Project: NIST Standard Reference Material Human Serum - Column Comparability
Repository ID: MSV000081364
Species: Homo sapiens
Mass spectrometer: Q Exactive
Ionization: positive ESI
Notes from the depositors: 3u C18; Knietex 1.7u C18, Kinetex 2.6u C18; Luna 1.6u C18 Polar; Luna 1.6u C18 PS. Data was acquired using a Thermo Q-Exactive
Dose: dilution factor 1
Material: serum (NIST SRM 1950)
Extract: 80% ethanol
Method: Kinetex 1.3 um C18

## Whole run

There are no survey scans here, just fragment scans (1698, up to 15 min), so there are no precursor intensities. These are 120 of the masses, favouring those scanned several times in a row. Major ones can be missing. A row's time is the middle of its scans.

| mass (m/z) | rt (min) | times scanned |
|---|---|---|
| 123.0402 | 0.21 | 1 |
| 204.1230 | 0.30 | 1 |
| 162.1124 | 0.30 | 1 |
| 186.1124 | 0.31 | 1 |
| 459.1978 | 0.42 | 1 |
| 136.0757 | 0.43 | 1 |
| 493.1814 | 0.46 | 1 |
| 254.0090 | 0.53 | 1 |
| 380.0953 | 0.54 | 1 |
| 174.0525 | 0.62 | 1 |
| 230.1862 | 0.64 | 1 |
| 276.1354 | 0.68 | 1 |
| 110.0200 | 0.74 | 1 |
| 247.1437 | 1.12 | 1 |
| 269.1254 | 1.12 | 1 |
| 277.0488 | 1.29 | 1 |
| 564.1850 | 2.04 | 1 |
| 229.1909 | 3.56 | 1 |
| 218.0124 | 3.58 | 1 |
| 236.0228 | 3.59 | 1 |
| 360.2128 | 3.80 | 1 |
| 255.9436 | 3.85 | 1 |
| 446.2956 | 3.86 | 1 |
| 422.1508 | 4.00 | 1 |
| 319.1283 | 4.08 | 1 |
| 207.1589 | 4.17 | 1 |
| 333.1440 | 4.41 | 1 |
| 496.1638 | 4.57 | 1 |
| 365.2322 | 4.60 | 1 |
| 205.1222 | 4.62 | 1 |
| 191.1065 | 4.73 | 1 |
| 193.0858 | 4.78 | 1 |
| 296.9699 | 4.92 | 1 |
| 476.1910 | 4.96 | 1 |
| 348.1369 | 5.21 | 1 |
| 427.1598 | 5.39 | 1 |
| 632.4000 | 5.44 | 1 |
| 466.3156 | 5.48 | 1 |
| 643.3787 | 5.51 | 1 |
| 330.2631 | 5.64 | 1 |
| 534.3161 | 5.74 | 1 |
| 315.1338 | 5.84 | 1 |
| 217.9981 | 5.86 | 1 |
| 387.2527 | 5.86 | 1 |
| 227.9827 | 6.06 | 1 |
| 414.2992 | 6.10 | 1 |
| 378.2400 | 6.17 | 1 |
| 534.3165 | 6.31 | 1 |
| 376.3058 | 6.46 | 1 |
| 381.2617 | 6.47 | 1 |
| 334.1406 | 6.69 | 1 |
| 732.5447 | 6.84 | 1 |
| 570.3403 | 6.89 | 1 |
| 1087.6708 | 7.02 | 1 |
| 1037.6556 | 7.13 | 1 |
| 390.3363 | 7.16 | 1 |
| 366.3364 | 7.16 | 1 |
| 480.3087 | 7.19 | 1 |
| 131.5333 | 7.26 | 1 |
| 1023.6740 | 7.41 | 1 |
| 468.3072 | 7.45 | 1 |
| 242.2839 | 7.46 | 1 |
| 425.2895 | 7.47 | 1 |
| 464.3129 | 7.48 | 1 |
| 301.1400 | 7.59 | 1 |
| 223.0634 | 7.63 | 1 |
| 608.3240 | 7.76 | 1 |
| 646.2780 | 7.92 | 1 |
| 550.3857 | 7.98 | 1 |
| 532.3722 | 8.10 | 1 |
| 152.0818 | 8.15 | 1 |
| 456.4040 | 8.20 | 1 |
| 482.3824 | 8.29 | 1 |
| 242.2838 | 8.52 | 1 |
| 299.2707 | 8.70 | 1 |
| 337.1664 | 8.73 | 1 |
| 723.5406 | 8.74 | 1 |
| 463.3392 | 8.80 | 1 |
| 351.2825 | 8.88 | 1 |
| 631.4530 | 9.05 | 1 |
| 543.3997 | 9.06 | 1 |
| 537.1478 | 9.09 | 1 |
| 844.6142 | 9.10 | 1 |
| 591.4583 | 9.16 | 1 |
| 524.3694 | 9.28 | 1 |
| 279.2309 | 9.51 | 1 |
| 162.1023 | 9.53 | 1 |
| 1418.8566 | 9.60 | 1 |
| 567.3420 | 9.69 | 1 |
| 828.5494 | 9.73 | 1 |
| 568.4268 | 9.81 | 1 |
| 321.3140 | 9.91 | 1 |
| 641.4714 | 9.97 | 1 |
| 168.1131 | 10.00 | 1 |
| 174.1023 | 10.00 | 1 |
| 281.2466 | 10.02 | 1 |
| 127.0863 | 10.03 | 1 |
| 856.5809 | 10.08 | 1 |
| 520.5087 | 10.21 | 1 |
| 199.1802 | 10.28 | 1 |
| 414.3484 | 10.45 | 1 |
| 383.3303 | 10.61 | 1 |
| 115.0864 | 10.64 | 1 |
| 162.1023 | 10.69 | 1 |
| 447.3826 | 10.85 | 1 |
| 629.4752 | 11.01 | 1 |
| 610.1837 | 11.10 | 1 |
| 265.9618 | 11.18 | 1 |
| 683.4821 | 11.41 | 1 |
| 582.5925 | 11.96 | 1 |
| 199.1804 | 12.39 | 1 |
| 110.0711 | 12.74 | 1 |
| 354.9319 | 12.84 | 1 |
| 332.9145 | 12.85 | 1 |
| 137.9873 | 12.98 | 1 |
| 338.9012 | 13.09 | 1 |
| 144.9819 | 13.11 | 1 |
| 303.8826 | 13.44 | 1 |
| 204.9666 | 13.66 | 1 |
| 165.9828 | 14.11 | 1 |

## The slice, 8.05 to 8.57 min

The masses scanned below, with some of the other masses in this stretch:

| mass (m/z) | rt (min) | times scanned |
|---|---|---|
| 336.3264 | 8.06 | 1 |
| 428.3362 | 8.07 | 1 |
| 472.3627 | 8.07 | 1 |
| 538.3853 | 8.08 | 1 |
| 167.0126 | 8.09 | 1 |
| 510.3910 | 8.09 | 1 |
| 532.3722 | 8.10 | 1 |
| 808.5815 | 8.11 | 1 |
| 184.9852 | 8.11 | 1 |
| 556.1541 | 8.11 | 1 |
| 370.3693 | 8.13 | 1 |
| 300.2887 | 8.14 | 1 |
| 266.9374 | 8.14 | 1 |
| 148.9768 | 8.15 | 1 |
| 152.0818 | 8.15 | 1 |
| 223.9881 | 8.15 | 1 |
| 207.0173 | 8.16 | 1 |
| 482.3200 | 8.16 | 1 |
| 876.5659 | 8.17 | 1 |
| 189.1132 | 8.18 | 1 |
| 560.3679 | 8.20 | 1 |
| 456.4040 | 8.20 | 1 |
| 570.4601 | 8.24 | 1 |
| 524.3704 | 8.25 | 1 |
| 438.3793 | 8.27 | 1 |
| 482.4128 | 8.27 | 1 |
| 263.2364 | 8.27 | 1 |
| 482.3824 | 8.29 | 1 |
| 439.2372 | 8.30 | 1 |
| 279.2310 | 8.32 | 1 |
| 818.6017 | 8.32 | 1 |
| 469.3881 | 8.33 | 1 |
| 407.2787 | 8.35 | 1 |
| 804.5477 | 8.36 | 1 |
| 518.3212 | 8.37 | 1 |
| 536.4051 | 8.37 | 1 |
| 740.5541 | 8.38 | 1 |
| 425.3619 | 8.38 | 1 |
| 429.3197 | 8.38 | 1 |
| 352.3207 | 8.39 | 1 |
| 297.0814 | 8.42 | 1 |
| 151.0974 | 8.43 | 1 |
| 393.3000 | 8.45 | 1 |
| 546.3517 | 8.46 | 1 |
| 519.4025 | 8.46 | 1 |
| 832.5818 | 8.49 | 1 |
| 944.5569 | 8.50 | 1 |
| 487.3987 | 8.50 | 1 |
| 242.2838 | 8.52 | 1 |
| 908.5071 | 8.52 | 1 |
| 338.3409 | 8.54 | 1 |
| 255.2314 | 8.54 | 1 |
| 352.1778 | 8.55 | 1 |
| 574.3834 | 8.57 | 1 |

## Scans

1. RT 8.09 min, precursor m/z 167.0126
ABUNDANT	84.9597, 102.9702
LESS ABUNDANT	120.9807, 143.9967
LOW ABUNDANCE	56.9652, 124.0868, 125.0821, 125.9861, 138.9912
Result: Likely inorganic or metal-containing ion. Estimated probability 0.80.

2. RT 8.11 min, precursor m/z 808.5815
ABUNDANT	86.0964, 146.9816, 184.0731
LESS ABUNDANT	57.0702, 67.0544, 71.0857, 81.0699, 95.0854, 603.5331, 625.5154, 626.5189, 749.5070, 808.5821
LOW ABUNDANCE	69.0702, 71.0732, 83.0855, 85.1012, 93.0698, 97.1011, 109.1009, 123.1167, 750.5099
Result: Likely formula C44H84NO8P ([M+Na]+, ion C44H84NNaO8P+). Estimated probability 0.70.

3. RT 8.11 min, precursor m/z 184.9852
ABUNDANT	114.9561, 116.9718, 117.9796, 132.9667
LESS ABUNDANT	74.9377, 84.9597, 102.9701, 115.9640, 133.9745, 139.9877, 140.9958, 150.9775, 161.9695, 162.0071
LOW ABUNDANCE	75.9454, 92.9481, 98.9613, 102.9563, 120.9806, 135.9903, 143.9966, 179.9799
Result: Likely inorganic or metal-containing ion. Estimated probability 0.80.

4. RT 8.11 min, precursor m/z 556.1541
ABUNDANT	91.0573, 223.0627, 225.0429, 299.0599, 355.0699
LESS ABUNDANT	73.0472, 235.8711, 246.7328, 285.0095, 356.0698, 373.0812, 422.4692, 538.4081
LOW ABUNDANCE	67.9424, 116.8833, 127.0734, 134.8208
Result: Likely siloxane background ion. Estimated probability 0.95.

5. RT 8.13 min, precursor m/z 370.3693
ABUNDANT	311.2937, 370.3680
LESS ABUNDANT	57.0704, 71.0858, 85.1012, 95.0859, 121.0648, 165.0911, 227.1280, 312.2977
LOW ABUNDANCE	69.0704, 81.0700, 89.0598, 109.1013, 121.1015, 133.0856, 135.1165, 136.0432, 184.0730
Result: [M]+ of C23H48NO2; a weak lead is Choline stearate, CCCCCCCCCCCCCCCCCC(=O)OCC[N+](C)(C)C or something close to it. Estimated probability 0.52.
Chance of each structure for C23H48NO2 [M]+: Choline stearate, CCCCCCCCCCCCCCCCCC(=O)OCC[N+](C)(C)C, p=0.44; other, p=0.56

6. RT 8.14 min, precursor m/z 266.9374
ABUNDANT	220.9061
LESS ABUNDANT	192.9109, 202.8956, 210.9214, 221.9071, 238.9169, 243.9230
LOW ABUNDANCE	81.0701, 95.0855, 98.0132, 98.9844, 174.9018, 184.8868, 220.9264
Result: Likely inorganic or metal-containing ion. Estimated probability 0.80.

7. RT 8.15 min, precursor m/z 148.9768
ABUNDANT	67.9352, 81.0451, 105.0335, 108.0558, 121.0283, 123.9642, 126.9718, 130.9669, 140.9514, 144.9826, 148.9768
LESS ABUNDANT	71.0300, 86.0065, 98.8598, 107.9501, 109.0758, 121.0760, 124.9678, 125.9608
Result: Likely inorganic or metal-containing ion. Estimated probability 0.80.

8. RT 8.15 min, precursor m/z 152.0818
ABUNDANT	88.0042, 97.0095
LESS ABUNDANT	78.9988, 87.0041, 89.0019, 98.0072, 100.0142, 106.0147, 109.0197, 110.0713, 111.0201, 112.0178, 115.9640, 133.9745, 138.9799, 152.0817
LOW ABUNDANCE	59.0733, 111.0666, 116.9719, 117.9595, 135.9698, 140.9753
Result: Ion formula probably C7H10N3O+. Another ion of the same compound would help confirm this. Some main peaks are unassigned, so the spectrum may be mixed.

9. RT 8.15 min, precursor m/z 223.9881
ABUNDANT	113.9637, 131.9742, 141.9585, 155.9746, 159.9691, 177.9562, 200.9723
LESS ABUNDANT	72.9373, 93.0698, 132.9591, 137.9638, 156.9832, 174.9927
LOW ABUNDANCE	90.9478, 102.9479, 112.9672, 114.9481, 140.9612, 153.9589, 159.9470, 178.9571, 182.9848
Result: Likely inorganic or metal-containing ion. Estimated probability 0.80.

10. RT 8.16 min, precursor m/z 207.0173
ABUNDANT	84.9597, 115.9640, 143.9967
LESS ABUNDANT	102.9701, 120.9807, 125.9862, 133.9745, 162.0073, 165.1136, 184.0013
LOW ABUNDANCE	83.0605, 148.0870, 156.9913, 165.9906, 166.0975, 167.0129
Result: Likely inorganic or metal-containing ion. Estimated probability 0.80.

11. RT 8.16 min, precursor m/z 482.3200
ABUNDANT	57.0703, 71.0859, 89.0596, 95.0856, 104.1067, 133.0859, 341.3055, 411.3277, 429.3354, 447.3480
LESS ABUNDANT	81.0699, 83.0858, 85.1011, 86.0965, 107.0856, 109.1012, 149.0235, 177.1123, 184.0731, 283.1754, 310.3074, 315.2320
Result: Small ions: 104.1067 C5H14NO+, 95.0856 C7H11+, 89.0596 C4H9O2+, 71.0859 C5H11+, 57.0703 C4H9+. Possible markers: 104.1067 (choline), 89.0596 (polyethylene glycol unit).

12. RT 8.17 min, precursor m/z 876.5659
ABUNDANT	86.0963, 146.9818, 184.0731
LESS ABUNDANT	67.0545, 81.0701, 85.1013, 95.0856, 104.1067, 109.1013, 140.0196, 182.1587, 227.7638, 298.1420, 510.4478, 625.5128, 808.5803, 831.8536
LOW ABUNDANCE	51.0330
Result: Small ions: 104.1067 C5H14NO+, 95.0856 C7H11+, 86.0963 C5H12N+, 81.0701 C6H9+, 67.0545 C5H7+.

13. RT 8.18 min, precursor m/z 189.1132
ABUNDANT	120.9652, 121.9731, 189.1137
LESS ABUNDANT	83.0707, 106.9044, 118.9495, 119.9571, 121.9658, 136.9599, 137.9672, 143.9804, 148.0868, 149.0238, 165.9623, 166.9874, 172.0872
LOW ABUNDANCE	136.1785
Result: Likely inorganic or metal-containing ion. Estimated probability 0.80.

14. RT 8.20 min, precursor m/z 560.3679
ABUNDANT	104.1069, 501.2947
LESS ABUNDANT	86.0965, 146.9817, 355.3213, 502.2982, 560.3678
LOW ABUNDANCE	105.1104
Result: Losses from the precursor: C3H9N to 501.2947. A weak lead: LPC 19:0, C27H56NO7P, [M+Na]+. Estimated probability 0.50.

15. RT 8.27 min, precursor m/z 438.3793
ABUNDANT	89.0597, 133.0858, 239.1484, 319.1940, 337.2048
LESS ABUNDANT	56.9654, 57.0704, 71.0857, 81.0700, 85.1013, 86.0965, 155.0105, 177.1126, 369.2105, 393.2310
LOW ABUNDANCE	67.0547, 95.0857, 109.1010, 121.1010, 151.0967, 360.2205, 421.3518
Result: Likely formula C23H48O6 ([M+NH4]+, ion C23H52NO6+). Estimated probability 0.94.
Chance of each structure for C23H48O6 [M+NH4]+: 2-[2-[2-[2-(2-tridecoxyethoxy)ethoxy]ethoxy]ethoxy]ethanol, CCCCCCCCCCCCCOCCOCCOCCOCCOCCO, p=0.14; CCCCCCCCCCCC(C)OCCOCCOCCOCCOCCO (in silico), p=0.09; CCCCCCCC(CCCCC)OCCOCCOCCOCCOCCO, p=0.03; other, p=0.74

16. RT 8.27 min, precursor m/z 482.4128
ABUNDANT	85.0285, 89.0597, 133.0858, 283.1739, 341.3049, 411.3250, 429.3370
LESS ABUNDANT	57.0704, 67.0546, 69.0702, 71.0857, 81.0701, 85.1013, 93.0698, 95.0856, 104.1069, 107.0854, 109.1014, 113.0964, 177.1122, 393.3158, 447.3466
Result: Small ions: 133.0858 C6H13O3+, 104.1069 C5H14NO+, 89.0597 C4H9O2+, 85.0285 C4H5O2+, 71.0857 C5H11+. Possible markers: 133.0858 (polyethylene glycol unit), 104.1069 (choline), 89.0597 (polyethylene glycol unit).

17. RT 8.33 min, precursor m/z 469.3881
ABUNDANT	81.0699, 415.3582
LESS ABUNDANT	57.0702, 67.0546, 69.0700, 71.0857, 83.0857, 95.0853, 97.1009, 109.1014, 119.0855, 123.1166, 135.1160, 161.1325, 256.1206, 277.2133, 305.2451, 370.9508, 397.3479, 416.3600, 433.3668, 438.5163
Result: Losses from the precursor: 3 H2O to 415.3582. Peaks explained: 415.3582 C28H47O2+, 109.1014 C8H13+, 95.0853 C7H11+, 81.0699 C6H9+, 69.0700 C5H9+, 57.0702 C4H9+. Ion formula probably C28H53O5+. Estimated probability 0.65.
Chance of each structure for C28H52O5 [M+H]+: CCCCCCCC(O)CCCCCCC(C(=O)O)C(O)CCC1(O)CCC2(CCCC2)C1, p=0.07; CCCCCCCC(O)C=CC=C(CCCCC(CCC(=O)O)CCC(C)C)CC(O)CO (in silico), p=0.04; 11-oxooctacosanedioic acid, O=C(O)CCCCCCCCCCCCCCCCC(=O)CCCCCCCCCC(=O)O, p=0.03; other, p=0.86

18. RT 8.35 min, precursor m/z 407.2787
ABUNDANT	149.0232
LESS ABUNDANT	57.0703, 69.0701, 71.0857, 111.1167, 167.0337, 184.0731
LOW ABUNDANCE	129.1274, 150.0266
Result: Assigned ions: 167.0337 C8H7O4+, 149.0232 C8H5O3+, 111.1167 C8H15+, 71.0857 C5H11+, 69.0701 C5H9+, 57.0703 C4H9+. Likely formula C24H38O5 ([M+H]+, ion C24H39O5+). Estimated probability 0.97.

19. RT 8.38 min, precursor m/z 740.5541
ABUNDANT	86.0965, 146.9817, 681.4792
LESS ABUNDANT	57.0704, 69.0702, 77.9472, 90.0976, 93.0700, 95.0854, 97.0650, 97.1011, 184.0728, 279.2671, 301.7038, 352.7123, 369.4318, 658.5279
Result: Fragment formulas: 146.9817 C2H5NaO4P+, 86.0965 C5H12N+. Likely formula C40H80NO7P ([M+Na]+, ion C40H80NNaO7P+). Estimated probability 0.92.

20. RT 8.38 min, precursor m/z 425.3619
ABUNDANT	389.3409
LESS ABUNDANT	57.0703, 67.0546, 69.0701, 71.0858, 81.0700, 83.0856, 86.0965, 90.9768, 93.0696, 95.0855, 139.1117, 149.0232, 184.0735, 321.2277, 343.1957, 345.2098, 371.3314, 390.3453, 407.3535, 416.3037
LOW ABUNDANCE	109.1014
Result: Losses from the precursor: 2 H2O to 389.3409. Small ions: 95.0855 C7H11+, 86.0965 C5H12N+, 83.0856 C6H11+, 71.0858 C5H11+, 69.0701 C5H9+.

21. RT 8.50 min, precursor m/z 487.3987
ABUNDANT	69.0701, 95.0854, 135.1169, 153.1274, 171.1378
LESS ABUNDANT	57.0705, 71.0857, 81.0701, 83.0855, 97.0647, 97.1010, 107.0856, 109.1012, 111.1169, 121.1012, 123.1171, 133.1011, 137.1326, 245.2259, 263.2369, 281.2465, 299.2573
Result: Likely formula C28H54O6 ([M+H]+, ion C28H55O6+). Estimated probability 0.96. Class: Fatty Acyls.
Chance of each structure for C28H54O6 [M+H]+: CCCCCCCCC(O)C(CCCCCCCC(=O)O)OC(=O)CC(C)CCCC(C)(C)O, p=0.14; CCCCCCCCC(OC(=O)CC(C)CCCC(C)(C)O)C(O)CCCCCCCC(=O)O, p=0.08; other, p=0.78

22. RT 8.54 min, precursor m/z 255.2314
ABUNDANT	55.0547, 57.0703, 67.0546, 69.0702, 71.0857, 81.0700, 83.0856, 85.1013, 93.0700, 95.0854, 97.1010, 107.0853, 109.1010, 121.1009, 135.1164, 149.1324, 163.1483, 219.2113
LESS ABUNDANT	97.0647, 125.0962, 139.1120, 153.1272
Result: Peaks explained: 135.1164 C10H15+, 83.0856 C6H11+, 69.0702 C5H9+, 57.0703 C4H9+. Composition C16H31O2+; not identified further. Estimated probability 1.00.

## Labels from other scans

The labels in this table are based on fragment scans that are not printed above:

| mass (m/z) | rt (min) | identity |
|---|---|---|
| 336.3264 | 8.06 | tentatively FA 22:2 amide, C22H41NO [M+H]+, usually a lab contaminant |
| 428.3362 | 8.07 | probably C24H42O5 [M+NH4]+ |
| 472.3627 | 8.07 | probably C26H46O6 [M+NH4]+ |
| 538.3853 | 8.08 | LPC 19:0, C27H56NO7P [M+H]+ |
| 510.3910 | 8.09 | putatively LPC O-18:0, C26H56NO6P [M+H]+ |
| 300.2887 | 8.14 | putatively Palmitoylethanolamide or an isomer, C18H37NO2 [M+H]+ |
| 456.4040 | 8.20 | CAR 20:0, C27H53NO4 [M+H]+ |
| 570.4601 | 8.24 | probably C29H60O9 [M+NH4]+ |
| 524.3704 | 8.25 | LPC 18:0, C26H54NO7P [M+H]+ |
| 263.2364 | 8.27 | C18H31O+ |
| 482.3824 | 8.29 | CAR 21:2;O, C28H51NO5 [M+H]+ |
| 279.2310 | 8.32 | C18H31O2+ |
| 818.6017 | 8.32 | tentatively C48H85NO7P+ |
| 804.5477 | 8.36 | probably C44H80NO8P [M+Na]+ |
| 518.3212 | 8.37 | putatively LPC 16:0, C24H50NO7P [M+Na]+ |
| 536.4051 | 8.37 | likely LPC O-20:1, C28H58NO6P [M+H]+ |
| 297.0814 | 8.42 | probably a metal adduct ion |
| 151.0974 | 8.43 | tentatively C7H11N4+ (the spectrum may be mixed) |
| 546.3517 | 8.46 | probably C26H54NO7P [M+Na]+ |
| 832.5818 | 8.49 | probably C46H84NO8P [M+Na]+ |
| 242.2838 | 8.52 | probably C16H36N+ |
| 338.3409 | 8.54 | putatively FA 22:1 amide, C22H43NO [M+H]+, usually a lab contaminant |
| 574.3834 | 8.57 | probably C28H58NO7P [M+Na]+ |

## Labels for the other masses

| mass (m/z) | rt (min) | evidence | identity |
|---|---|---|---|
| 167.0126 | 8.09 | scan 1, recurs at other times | probably an inorganic or metal-containing ion (perhaps background, or a peak's tail) |
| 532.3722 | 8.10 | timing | probably [M+Na]+ of the molecule that gives 510.3910 (putatively LPC O-18:0) |
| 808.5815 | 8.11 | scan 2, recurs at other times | probably C44H84NO8P [M+Na]+ (perhaps background, or a peak's tail) |
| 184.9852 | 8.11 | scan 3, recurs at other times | probably an inorganic or metal-containing ion (perhaps background, or a peak's tail) |
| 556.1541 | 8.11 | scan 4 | probably a siloxane background ion |
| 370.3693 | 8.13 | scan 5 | tentatively Choline stearate or an isomer, C23H48NO2 [M]+ |
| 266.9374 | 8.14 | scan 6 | probably an inorganic or metal-containing ion |
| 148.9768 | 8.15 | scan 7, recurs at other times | probably an inorganic or metal-containing ion (perhaps background, or a peak's tail) |
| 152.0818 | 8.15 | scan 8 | tentatively C7H10N3O+ (the spectrum may be mixed) |
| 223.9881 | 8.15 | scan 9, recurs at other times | probably an inorganic or metal-containing ion (perhaps background, or a peak's tail) |
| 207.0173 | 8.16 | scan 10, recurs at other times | probably an inorganic or metal-containing ion (perhaps background, or a peak's tail) |
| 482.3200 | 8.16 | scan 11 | unknown |
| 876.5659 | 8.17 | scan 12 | unknown |
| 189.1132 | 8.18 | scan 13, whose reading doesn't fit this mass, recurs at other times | unknown (perhaps background, or a peak's tail) |
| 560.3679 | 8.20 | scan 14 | tentatively LPC 19:0, C27H56NO7P [M+Na]+ |
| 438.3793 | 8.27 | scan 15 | probably C23H48O6 [M+NH4]+ |
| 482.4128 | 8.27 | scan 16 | unknown |
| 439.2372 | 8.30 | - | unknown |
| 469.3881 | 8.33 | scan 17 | tentatively C28H53O5+ |
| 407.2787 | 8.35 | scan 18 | probably C24H38O5 [M+H]+ |
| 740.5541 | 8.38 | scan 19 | probably C40H80NO7P [M+Na]+ |
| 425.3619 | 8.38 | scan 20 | unknown |
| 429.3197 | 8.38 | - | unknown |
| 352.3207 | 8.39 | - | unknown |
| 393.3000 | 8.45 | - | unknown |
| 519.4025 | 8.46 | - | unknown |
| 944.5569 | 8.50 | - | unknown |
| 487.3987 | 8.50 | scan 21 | probably C28H54O6 [M+H]+ |
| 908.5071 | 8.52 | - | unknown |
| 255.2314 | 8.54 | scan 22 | C16H31O2+ |
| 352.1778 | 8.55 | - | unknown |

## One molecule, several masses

- At 8.09 min, 2 masses probably come from one molecule, putatively LPC O-18:0 (C26H56NO6P): 510.3910 [M+H]+ and 532.3722 [M+Na]+.